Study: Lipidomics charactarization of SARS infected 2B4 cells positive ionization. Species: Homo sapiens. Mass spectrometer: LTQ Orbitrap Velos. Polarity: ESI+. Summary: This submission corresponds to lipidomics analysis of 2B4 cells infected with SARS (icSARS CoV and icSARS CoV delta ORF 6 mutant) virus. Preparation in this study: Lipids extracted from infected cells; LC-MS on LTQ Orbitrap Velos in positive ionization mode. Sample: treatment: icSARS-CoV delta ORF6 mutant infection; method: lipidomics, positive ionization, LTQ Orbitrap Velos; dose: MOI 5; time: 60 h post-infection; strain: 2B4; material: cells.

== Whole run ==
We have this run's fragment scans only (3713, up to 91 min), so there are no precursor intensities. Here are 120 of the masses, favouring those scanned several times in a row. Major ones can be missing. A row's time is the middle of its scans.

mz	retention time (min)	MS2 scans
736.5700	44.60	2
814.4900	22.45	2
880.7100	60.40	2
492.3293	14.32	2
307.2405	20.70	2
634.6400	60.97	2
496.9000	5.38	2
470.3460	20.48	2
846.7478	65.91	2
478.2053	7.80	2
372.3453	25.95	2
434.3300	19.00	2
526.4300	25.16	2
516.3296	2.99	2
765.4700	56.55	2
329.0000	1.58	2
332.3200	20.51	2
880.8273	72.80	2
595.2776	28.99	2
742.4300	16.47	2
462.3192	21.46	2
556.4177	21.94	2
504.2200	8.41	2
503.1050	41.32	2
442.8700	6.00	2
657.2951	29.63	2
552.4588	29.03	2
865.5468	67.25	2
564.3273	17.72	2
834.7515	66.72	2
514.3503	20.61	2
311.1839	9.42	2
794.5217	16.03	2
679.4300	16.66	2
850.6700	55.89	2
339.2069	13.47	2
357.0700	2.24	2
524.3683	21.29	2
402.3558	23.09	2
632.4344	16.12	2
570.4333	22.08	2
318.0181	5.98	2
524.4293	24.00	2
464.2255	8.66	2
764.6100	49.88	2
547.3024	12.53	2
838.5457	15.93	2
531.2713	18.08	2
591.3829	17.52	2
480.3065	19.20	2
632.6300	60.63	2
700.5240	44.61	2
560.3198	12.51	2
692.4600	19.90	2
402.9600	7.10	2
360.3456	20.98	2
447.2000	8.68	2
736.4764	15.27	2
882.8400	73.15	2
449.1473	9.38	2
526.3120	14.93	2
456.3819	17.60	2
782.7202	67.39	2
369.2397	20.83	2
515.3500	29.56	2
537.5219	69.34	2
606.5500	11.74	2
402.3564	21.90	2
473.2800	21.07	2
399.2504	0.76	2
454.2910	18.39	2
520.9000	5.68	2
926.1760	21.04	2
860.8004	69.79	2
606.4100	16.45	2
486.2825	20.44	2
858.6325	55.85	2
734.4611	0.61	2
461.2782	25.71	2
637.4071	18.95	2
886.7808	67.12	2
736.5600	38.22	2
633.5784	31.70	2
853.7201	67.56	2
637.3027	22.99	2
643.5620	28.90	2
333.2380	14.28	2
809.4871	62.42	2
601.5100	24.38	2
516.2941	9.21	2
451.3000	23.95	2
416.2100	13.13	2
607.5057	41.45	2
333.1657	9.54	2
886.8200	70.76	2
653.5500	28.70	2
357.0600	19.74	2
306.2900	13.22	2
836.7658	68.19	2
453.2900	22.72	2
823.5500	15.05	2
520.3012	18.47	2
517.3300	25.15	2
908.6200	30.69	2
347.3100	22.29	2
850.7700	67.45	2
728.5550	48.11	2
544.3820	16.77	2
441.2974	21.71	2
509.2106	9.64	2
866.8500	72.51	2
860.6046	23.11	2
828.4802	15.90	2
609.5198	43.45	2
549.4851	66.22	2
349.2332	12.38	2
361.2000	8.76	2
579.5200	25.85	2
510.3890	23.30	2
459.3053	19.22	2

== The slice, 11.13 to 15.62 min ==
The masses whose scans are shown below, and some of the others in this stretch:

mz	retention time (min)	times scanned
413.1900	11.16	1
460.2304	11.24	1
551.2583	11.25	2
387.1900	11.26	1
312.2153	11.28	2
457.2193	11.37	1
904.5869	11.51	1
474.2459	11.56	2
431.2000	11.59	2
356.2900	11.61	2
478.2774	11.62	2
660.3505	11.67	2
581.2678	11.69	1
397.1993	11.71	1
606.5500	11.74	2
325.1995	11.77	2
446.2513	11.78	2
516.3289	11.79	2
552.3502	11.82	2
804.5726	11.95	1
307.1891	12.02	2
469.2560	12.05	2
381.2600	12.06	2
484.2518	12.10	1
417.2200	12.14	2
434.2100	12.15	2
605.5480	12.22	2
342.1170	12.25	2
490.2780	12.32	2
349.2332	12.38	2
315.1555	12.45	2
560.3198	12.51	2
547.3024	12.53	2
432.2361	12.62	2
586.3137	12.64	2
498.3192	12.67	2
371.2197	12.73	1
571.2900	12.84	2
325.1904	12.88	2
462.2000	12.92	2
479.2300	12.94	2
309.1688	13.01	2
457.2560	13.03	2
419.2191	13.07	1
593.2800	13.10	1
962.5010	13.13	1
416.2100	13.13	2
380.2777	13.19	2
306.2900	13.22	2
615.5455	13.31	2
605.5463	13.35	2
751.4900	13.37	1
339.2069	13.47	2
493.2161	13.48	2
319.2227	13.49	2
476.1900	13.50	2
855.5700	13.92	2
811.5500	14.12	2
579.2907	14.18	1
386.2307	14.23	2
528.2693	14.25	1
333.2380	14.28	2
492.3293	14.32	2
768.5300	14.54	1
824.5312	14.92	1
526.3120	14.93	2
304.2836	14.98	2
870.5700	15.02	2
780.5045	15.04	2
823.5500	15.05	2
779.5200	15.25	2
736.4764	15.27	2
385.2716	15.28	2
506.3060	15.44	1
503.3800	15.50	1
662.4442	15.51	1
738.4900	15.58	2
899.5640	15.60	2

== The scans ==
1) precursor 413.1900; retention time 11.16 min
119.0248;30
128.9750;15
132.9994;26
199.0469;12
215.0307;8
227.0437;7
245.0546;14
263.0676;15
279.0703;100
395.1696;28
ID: Tentative composition C22H30NaO6+. This scan alone may not settle the call. Much of the strong signal is not assigned to this ion.

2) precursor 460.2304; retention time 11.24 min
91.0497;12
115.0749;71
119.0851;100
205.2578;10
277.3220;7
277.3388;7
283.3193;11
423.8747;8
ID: By mass alone: 119.0851 C9H11+, 115.0749 C6H11O2+. Candidate ion formulas, none certain: C25H34NO7+ 0.26. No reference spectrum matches.

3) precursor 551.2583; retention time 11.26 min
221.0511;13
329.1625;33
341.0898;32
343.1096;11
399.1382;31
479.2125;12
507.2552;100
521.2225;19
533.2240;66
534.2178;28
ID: Tentative composition C30H40NaO8+. This scan alone may not settle the call.

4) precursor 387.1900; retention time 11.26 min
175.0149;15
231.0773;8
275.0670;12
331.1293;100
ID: Candidate ion formulas, none certain: C19H32O6P+ 0.12. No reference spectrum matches.

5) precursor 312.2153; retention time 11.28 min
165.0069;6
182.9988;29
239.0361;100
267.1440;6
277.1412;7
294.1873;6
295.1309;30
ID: Composition C17H30NO4+; not identified further. This scan alone may not settle the call. Much of the strong signal is not assigned to this ion.

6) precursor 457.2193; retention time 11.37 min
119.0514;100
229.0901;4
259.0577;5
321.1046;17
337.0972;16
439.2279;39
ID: Tentative composition C26H33O7+. Another ion of the same compound would help confirm this. Much of the strong signal is not assigned to this ion.

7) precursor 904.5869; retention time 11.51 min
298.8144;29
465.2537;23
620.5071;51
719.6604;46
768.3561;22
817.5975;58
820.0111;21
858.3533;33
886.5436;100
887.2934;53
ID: Tentative composition C47H87NO13P+. This scan alone may not settle the call.

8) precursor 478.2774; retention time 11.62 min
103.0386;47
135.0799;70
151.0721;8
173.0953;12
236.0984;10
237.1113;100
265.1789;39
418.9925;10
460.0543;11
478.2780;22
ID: C26H40NO7+; most likely C26H36O7 as [M+NH4]+. No structure assigned. Class: Benzene and substituted derivatives.
Fragment ions: 478.2780: precursor | 265.1789: C16H25O3+ | 237.1113: C13H17O4+ | 173.0953: C12H13O+ | 135.0799: C9H11O+ | 103.0386: C4H7O3+
Ranked candidates for C26H36O7 [M+NH4]+: CCCCOCC(O)COc1ccc(C(C)(C)c2ccc(OCC(O)COC=O)cc2)cc1 (in silico): 16% | CC(C)COCC(O)COc1ccc(C(C)(C)c2ccc(OCC(O)COC=O)cc2)cc1 (in silico): 5% | other: 79%

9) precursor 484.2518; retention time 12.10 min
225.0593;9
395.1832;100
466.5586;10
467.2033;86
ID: Tentative composition C24H38NO9+.
Fragment ions: 395.1832: C24H27O5+ | 225.0593: C7H13O8+
Ranked candidates for C24H34O9 [M+NH4]+: T-2 TOXIN, CC(=O)OCC12CC(OC(=O)CC(C)C)C(C)=CC1OC1C(O)C(OC(C)=O)C2(C)C12CO2: 11% | other: 89%

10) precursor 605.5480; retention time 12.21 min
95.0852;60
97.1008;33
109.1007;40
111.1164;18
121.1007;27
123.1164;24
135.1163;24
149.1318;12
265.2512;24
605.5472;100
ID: Composition C39H73O4+; not identified further. Class: Glycerolipids.
Fragment ions: 605.5472: precursor | 265.2512: C18H33O+ | 149.1318: C11H17+ | 135.1163: C10H15+ | 123.1164: C9H15+ | 121.1007: C9H13+ | 111.1164: C8H15+ | 109.1007: C8H13+ | 97.1008: C7H13+ | 95.0852: C7H11+

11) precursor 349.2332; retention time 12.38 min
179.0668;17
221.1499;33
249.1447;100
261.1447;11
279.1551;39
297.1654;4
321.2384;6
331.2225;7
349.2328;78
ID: Candidate ion formulas, none certain: C19H34NaO4+ 0.38. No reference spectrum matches.

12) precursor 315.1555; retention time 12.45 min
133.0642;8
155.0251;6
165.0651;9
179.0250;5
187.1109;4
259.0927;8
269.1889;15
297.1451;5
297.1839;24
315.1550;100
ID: Tentative composition C17H24NaO4+. Another ion of the same compound would help confirm this.

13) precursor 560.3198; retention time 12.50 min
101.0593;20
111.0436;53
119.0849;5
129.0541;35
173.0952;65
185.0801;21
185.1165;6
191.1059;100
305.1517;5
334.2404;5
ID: C31H46NO8+; most likely C31H42O8 as [M+NH4]+. No structure assigned. Class: Benzene and substituted derivatives.
Fragment ions: 305.1517: C21H21O2+ | 191.1059: C12H15O2+ | 185.1165: C10H17O3+ | 185.0801: C9H13O4+ | 173.0952: C12H13O+ | 129.0541: C6H9O3+ | 119.0849: C9H11+ | 111.0436: C6H7O2+ | 101.0593: C5H9O2+

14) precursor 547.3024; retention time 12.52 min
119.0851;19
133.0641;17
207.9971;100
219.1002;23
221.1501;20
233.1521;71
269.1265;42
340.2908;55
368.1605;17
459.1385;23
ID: By mass alone: 119.0851 C9H11+. No formula scored well. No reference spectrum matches.

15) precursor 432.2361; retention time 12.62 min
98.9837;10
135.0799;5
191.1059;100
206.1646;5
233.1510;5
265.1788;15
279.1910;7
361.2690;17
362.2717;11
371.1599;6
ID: Tentatively CC(C)(c1ccc(OCC(O)COCC2CO2)cc1)c1ccc(OCC2CO2)cc1 or a related isomer (C24H30O6, [M+NH4]+). Class: Benzene and substituted derivatives.
Fragment ions: 265.1788: C16H25O3+ | 191.1059: C12H15O2+ | 135.0799: C9H11O+
Ranked candidates for C24H30O6 [M+NH4]+: CC(C)(c1ccc(OCC(O)COCC2CO2)cc1)c1ccc(OCC2CO2)cc1: 14% | other: 86%

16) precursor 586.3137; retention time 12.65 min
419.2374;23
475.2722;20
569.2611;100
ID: Composition C36H44NO6+; not identified further. This scan alone may not settle the call. Much of the strong signal is not assigned to this ion.

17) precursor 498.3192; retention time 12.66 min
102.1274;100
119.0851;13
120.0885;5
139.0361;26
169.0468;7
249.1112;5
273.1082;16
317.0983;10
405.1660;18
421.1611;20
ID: By mass alone: 119.0851 C9H11+, 102.1274 C6H16N+. No formula scored well. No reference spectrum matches.

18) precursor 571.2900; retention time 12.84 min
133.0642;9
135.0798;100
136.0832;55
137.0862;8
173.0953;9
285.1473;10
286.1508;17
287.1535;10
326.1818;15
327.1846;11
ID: By mass alone: 135.0798 C9H11O+. No formula scored well. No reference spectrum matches.

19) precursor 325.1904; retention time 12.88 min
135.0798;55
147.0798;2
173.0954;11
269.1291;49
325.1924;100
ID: Precursor loses C4H8 to 269.1291. By mass alone: 135.0798 C9H11O+. Candidate ion formulas, none certain: C19H30ClO2+ 0.13. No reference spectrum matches.

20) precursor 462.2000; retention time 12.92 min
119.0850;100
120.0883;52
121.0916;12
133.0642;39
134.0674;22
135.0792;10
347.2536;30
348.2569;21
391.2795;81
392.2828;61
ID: Tentative composition C26H28N3O5+. This scan alone may not settle the call.
Fragment ions: 135.0792: C9H11O+ | 133.0642: C9H9O+ | 119.0850: C9H11+

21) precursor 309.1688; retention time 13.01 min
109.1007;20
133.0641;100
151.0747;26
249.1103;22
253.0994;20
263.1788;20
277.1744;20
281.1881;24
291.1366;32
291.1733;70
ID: By mass alone: 109.1007 C8H13+. No formula scored well. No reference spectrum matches.

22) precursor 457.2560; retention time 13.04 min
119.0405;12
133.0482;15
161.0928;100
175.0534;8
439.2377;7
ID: Tentative composition C27H37O6+. This scan alone may not settle the call. Much of the strong signal is not assigned to this ion.

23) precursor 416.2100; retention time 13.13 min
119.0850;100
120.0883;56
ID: By mass alone: 119.0850 C9H11+. No formula scored well. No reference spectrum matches.

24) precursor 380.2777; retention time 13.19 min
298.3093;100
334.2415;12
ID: Tentative composition C22H38NO4+. This scan alone may not settle the call. Much of the strong signal is not assigned to this ion.

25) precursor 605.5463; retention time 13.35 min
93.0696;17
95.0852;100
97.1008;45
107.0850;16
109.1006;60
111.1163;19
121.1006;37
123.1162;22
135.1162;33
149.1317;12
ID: C39H73O4+; most likely C39H74O5 as [M+H-H2O]+. No structure assigned. Class: Glycerolipids.
Fragment ions: 149.1317: C11H17+ | 135.1162: C10H15+ | 123.1162: C9H15+ | 121.1006: C9H13+ | 111.1163: C8H15+ | 109.1006: C8H13+ | 107.0850: C8H11+ | 97.1008: C7H13+ | 95.0852: C7H11+ | 93.0696: C7H9+

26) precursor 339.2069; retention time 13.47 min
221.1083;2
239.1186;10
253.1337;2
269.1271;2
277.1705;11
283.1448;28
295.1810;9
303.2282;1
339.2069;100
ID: Precursor loses C4H8 to 283.1448. Candidate ion formulas, none certain: C19H32O3P+ 0.33; C20H32ClO2+ 0.17. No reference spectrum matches.

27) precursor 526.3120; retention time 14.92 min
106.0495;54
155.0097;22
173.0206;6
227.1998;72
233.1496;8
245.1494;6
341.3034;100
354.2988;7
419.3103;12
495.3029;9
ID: Level 3: C24H48NO9P | [M+H]+ | LPS 18:0 or isomer. (lysophosphatidylserine).
Fragment ions: 354.2988: C21H40NO3+ | 341.3034: C21H41O3+ | 173.0206: C3H10O6P+ | 155.0097: C3H8O5P+ | 106.0495: C3H8NO3+

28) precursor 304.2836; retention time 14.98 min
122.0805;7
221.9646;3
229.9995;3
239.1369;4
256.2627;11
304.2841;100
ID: Tentative composition C17H38NO3+.
Fragment ions: 304.2841: precursor | 256.2627: C16H34NO+ (CH4O2 lost) | 122.0805: C4H12NO3+

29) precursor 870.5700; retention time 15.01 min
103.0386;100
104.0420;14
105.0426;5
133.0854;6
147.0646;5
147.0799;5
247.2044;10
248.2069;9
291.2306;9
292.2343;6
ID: By mass alone: 147.0646 C6H11O4+, 133.0854 C6H13O3+, 103.0386 C4H7O3+. No formula scored well. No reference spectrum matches.

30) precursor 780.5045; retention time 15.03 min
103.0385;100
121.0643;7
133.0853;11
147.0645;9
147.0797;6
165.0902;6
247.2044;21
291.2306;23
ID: By mass alone: 133.0853 C6H13O3+, 121.0643 C8H9O+, 103.0385 C4H7O3+. No formula scored well. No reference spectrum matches.

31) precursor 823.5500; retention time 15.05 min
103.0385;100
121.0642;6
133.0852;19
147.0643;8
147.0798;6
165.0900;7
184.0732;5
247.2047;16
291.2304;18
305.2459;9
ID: By mass alone: 133.0852 C6H13O3+, 121.0642 C8H9O+, 103.0385 C4H7O3+. Possible markers: 133.0852 (polyethylene glycol unit). No formula scored well. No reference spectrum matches.

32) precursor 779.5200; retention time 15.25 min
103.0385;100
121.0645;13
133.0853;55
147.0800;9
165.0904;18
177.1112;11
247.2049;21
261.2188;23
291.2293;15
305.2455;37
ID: By mass alone: 133.0853 C6H13O3+, 121.0645 C8H9O+, 103.0385 C4H7O3+. Possible markers: 133.0853 (polyethylene glycol unit). No formula scored well. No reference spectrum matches.

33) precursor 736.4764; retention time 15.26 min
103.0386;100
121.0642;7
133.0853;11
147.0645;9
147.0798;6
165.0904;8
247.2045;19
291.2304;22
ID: By mass alone: 133.0853 C6H13O3+, 121.0642 C8H9O+, 103.0386 C4H7O3+. Candidate ion formulas, none certain: C44H66NO8+ 0.16. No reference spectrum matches.

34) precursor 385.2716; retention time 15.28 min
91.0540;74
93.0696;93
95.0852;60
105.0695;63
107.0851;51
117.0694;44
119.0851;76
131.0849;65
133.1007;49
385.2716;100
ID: Composition C25H37O3+; not identified further.
Fragment ions: 385.2716: precursor | 133.1007: C10H13+ | 131.0849: C10H11+ | 119.0851: C9H11+ | 117.0694: C9H9+ | 107.0851: C8H11+ | 105.0695: C8H9+ | 95.0852: C7H11+ | 93.0696: C7H9+ | 91.0540: C7H7+

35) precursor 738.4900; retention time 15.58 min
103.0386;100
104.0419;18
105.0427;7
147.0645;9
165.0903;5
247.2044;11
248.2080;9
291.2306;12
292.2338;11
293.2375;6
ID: By mass alone: 103.0386 C4H7O3+. No formula scored well. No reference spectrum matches.

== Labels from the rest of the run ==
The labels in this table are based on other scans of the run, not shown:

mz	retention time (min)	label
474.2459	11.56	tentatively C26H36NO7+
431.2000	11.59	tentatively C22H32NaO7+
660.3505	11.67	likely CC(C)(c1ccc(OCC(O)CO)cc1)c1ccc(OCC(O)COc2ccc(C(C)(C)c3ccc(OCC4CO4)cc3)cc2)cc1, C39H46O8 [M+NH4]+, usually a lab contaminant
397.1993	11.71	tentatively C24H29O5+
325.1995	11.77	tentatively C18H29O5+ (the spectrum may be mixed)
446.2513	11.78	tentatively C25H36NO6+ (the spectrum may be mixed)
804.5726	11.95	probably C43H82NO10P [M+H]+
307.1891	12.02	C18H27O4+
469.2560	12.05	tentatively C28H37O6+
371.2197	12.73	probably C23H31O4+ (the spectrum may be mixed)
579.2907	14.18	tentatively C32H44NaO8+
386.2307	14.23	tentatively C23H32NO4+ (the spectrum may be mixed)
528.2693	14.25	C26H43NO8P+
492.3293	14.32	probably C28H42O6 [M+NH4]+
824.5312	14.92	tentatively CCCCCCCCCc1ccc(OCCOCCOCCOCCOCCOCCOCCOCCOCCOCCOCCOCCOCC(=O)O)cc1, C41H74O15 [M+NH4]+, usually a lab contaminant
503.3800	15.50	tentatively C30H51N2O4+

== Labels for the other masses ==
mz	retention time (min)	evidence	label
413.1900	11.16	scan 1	tentatively C22H30NaO6+ (the spectrum may be mixed)
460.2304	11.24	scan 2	not assigned
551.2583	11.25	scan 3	tentatively C30H40NaO8+
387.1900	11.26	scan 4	not assigned
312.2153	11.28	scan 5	probably C17H30NO4+ (the spectrum may be mixed)
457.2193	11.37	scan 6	tentatively C26H33O7+ (the spectrum may be mixed)
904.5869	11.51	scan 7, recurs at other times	tentatively C47H87NO13P+ (perhaps background, or a peak's tail)
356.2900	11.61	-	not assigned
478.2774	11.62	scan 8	probably C26H36O7 [M+NH4]+
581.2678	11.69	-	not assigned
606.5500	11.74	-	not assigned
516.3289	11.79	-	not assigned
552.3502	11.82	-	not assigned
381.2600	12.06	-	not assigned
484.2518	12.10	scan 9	tentatively C24H38NO9+
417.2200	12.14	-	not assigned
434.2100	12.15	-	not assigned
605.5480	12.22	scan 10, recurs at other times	C39H73O4+ (perhaps background, or a peak's tail)
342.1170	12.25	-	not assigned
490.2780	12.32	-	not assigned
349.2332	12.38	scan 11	not assigned
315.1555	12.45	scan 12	tentatively C17H24NaO4+
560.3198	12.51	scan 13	probably C31H42O8 [M+NH4]+
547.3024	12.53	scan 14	not assigned
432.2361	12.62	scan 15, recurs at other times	tentatively CC(C)(c1ccc(OCC(O)COCC2CO2)cc1)c1ccc(OCC2CO2)cc1 or an isomer, C24H30O6 [M+NH4]+ (perhaps background, or a peak's tail)
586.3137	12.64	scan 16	probably C36H44NO6+ (the spectrum may be mixed)
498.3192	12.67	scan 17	not assigned
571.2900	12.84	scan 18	not assigned
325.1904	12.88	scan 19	not assigned
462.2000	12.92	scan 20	tentatively C26H28N3O5+
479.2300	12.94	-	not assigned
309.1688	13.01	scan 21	not assigned
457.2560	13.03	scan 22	tentatively C27H37O6+ (the spectrum may be mixed)
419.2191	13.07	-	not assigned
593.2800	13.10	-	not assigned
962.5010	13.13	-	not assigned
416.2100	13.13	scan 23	not assigned
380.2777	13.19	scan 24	tentatively C22H38NO4+ (the spectrum may be mixed)
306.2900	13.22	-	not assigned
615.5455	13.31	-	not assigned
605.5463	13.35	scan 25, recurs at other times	probably C39H74O5 [M+H-H2O]+ (perhaps background, or a peak's tail)
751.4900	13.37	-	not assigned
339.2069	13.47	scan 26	not assigned
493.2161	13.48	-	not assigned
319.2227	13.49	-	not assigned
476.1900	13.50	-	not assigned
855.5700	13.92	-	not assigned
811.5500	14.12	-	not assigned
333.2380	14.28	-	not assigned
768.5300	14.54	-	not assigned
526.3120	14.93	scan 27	tentatively LPS 18:0 or an isomer, C24H48NO9P [M+H]+
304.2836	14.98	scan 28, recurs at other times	tentatively C17H38NO3+ (perhaps background, or a peak's tail)
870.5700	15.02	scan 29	not assigned
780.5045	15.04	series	probably a PEG-type polymer or detergent, one of a series 44.026 Da apart in neutral mass
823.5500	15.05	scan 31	not assigned
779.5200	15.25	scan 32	not assigned
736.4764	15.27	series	probably a PEG-type polymer or detergent, one of a series 44.026 Da apart in neutral mass
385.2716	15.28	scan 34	C25H37O3+
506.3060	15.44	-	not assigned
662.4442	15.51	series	probably a PEG-type polymer or detergent, one of a series 44.026 Da apart in neutral mass
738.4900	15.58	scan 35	not assigned
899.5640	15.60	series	probably a PEG-type polymer or detergent, one of a series 44.026 Da apart in neutral mass